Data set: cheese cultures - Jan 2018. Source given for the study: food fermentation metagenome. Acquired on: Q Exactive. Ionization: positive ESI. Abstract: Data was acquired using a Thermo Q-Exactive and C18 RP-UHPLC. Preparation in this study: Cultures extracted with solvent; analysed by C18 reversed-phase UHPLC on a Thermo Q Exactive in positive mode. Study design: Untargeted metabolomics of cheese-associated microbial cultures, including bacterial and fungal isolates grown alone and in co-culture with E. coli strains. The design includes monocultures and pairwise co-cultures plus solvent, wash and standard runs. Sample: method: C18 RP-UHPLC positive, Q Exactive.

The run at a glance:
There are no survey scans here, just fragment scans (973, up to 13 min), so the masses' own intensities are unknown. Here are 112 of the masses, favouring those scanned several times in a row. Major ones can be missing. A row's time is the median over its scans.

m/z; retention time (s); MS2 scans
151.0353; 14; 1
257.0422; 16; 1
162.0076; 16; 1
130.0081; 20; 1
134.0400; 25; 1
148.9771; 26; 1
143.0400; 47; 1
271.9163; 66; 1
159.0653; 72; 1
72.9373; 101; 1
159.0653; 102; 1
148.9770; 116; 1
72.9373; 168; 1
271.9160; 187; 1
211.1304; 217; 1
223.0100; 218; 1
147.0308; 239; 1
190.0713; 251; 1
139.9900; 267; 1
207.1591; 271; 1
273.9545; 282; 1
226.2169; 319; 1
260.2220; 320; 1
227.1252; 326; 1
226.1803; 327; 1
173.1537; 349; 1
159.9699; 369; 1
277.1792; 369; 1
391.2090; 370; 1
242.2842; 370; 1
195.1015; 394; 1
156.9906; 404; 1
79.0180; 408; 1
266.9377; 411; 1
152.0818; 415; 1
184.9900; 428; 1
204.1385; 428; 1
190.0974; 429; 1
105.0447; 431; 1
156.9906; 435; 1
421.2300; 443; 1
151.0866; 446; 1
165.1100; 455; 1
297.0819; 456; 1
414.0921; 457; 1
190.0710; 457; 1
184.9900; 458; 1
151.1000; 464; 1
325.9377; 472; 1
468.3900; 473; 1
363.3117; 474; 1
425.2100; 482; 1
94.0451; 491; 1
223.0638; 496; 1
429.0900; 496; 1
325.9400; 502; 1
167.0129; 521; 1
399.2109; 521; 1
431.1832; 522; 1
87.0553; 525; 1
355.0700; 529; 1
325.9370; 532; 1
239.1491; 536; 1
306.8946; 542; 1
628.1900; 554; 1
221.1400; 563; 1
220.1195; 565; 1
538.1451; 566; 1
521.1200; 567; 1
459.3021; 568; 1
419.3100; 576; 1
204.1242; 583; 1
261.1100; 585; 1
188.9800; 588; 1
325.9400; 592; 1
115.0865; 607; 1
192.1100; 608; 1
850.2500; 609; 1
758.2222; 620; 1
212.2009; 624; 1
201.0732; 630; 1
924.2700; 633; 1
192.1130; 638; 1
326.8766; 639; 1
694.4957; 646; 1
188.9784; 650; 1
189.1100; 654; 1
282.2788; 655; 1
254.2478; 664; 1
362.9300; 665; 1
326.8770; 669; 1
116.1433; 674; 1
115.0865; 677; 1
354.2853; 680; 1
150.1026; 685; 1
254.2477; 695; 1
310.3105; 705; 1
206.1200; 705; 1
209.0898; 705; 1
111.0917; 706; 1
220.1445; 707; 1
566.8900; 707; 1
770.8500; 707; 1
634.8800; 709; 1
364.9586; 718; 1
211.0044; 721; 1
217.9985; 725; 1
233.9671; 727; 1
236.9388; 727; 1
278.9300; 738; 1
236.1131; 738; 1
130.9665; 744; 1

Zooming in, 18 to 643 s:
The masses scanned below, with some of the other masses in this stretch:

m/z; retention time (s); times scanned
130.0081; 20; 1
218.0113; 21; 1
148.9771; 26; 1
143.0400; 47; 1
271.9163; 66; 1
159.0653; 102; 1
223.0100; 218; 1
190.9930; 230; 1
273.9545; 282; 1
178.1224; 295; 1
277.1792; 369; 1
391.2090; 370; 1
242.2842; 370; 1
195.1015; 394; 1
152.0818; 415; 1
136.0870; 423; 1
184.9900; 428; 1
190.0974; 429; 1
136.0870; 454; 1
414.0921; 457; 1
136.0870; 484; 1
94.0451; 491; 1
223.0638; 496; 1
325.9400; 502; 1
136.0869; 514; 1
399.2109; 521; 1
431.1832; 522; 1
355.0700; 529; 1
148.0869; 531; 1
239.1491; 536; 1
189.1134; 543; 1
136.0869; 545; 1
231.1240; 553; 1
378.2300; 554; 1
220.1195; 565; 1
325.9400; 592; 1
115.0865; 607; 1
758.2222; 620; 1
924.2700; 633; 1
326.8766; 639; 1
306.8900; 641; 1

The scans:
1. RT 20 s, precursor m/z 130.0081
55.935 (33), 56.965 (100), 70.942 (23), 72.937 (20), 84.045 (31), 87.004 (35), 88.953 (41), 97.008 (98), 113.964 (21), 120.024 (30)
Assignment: Reads as inorganic or metal-containing ion. Estimated probability 0.65.

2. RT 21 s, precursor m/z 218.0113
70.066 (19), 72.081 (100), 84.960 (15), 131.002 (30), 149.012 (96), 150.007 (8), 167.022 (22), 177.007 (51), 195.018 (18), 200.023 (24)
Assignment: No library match. No confident formula.

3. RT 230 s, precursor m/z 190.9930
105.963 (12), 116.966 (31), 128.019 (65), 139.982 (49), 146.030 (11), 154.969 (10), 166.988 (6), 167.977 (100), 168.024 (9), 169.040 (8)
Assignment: Reads as inorganic or metal-containing ion. Estimated probability 0.80.

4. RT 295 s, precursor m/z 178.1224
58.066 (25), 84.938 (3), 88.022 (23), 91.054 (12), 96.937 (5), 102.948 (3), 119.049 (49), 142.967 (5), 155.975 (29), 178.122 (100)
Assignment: Ion formula C11H16NO+; adduct and structure open. Estimated probability 1.00.
Fragment ions:
- 58.066 = C3H8N+ (loss of C8H8O)
- 91.054 = C7H7+ (loss of C4H9NO)
- 119.049 = C8H7O+ (loss of C3H9N)
- 178.122 = C11H16NO+ precursor
Chance of each structure for C11H16NO [M]+:
- trimethyl(phenacyl)azanium, C[N+](C)(C)CC(=O)c1ccccc1 0.23
- (3-formylphenyl)methyl-trimethylazanium, C[N+](C)(C)Cc1cccc(C=O)c1 0.18
- (2-formylphenyl)methyl-trimethylazanium, C[N+](C)(C)Cc1ccccc1C=O 0.17
- (4-formylphenyl)methyl-trimethylazanium, C[N+](C)(C)Cc1ccc(C=O)cc1 0.04
- something else 0.38

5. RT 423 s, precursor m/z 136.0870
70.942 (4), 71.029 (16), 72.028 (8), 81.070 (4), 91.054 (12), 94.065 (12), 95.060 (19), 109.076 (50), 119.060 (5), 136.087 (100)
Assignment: Ion formula C7H10N3+; adduct and structure open. Estimated probability 1.00.
Fragment ions:
- 81.070 = C6H9+ (loss of CHN3)
- 94.065 = C6H8N+ (loss of CH2N2)
- 95.060 = C5H7N2+ (loss of C2H3N)
- 109.076 = C6H9N2+ (loss of HCN)
- 119.060 = C7H7N2+ (loss of NH3)
- 136.087 = C7H10N3+ precursor

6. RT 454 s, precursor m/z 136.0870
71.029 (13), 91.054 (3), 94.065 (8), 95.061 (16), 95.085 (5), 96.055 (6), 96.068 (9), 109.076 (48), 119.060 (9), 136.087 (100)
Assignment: Ion formula C7H10N3+; adduct and structure open. Estimated probability 1.00.
Fragment ions:
- 94.065 = C6H8N+ (loss of CH2N2)
- 95.061 = C5H7N2+ (loss of C2H3N)
- 96.055 = C4H6N3+ (loss of C3H4)
- 109.076 = C6H9N2+ (loss of HCN)
- 119.060 = C7H7N2+ (loss of NH3)
- 136.087 = C7H10N3+ precursor

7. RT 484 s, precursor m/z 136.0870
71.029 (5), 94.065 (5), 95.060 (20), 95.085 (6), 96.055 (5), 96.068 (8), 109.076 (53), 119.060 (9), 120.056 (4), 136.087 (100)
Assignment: Ion formula C7H10N3+; adduct and structure open. Estimated probability 1.00.
Fragment ions:
- 94.065 = C6H8N+ (loss of CH2N2)
- 95.060 = C5H7N2+ (loss of C2H3N)
- 96.055 = C4H6N3+ (loss of C3H4)
- 109.076 = C6H9N2+ (loss of HCN)
- 119.060 = C7H7N2+ (loss of NH3)
- 120.056 = C6H6N3+ (loss of CH4)
- 136.087 = C7H10N3+ precursor

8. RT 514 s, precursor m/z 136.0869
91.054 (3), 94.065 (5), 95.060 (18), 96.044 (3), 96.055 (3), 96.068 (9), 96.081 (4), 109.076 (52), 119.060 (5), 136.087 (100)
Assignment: Ion formula C7H10N3+; adduct and structure open. Estimated probability 1.00.
Fragment ions:
- 94.065 = C6H8N+ (loss of CH2N2)
- 95.060 = C5H7N2+ (loss of C2H3N)
- 96.055 = C4H6N3+ (loss of C3H4)
- 96.081 = C6H10N+ (loss of CN2)
- 109.076 = C6H9N2+ (loss of HCN)
- 119.060 = C7H7N2+ (loss of NH3)
- 136.087 = C7H10N3+ precursor

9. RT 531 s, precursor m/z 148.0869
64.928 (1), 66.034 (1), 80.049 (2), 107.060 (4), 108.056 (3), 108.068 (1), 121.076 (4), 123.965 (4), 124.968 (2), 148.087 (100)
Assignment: Ion formula C8H10N3+; adduct and structure open. May be an in-source fragment. Estimated probability 1.00.
Fragment ions:
- 66.034 = C4H4N+ (loss of C4H6N2)
- 80.049 = C5H6N+ (loss of C3H4N2)
- 107.060 = C6H7N2+ (loss of C2H3N)
- 108.056 = C5H6N3+ (loss of C3H4)
- 108.068 = C6H8N2+•
- 121.076 = C7H9N2+ (loss of HCN)
- 148.087 = C8H10N3+ precursor

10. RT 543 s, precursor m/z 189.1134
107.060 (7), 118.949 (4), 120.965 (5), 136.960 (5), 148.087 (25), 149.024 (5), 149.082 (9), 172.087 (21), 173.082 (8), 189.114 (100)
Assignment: Ion formula C10H13N4+; adduct and structure open. Estimated probability 0.99.
Fragment ions:
- 107.060 = C6H7N2+ (loss of C4H6N2)
- 148.087 = C8H10N3+ (loss of C2H3N)
- 149.082 = C7H9N4+ (loss of C3H4)
- 172.087 = C10H10N3+ (loss of NH3)
- 173.082 = C9H9N4+ (loss of CH4)
- 189.114 = C10H13N4+ precursor

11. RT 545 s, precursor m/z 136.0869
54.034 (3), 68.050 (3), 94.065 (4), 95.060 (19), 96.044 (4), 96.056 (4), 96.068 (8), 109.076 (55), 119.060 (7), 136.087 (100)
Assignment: Ion formula C7H10N3+; adduct and structure open. Estimated probability 1.00.
Fragment ions:
- 54.034 = C3H4N+ (loss of C4H6N2)
- 68.050 = C4H6N+ (loss of C3H4N2)
- 94.065 = C6H8N+ (loss of CH2N2)
- 95.060 = C5H7N2+ (loss of C2H3N)
- 96.056 = C4H6N3+ (loss of C3H4)
- 109.076 = C6H9N2+ (loss of HCN)
- 119.060 = C7H7N2+ (loss of NH3)
- 136.087 = C7H10N3+ precursor

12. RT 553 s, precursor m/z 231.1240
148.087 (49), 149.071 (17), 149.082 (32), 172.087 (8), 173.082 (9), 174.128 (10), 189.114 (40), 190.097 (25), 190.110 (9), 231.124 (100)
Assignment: Ion formula C12H15N4O+; adduct and structure open. Estimated probability 0.99.
Fragment ions:
- 148.087 = C8H10N3+ (loss of C4H5NO)
- 149.071 = C8H9N2O+ (loss of C4H6N2)
- 149.082 = C7H9N4+ (loss of C5H6O)
- 172.087 = C10H10N3+ (loss of C2H5NO)
- 173.082 = C9H9N4+ (loss of C3H6O)
- 189.114 = C10H13N4+ (loss of C2H2O)
- 190.097 = C10H12N3O+ (loss of C2H3N)
- 190.110 = C11H14N2O+•
- 231.124 = C12H15N4O+ precursor

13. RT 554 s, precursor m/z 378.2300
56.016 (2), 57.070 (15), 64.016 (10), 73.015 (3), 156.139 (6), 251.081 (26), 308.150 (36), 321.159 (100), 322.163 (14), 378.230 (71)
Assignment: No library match. No confident formula.

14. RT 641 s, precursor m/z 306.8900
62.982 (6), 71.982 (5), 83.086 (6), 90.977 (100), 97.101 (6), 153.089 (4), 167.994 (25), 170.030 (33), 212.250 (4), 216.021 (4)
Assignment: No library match. No confident formula.

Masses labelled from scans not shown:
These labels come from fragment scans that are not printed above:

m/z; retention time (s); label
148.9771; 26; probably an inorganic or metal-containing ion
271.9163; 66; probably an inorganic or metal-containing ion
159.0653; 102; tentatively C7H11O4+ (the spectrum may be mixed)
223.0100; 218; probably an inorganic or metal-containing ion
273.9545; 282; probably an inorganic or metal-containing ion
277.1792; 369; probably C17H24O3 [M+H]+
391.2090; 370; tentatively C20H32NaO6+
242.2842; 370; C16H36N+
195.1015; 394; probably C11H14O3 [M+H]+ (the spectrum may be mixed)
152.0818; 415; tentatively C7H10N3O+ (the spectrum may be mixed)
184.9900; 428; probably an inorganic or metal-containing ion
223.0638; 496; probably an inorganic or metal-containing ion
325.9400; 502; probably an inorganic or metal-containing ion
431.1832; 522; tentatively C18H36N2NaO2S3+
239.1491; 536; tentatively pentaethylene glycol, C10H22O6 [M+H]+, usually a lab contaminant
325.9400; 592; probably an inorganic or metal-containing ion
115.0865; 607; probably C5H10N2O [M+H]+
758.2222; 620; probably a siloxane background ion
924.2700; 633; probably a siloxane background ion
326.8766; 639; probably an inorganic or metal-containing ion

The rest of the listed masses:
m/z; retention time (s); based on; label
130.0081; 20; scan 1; probably an inorganic or metal-containing ion
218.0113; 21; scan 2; no label
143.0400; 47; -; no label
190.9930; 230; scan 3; probably an inorganic or metal-containing ion
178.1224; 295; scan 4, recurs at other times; C11H16NO+ (perhaps background, or a peak's tail)
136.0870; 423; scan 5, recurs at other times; C7H10N3+ (perhaps background, or a peak's tail)
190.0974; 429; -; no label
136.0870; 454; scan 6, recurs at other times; C7H10N3+ (perhaps background, or a peak's tail)
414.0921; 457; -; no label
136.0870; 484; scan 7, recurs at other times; C7H10N3+ (perhaps background, or a peak's tail)
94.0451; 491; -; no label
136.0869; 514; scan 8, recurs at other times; C7H10N3+ (perhaps background, or a peak's tail)
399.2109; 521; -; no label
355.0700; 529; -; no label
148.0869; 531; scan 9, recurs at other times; C8H10N3+ (perhaps background, or a peak's tail)
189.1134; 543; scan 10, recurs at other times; C10H13N4+ (perhaps background, or a peak's tail)
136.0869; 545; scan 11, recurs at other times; C7H10N3+ (perhaps background, or a peak's tail)
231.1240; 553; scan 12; C12H15N4O+
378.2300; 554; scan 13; no label
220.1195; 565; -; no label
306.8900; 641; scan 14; no label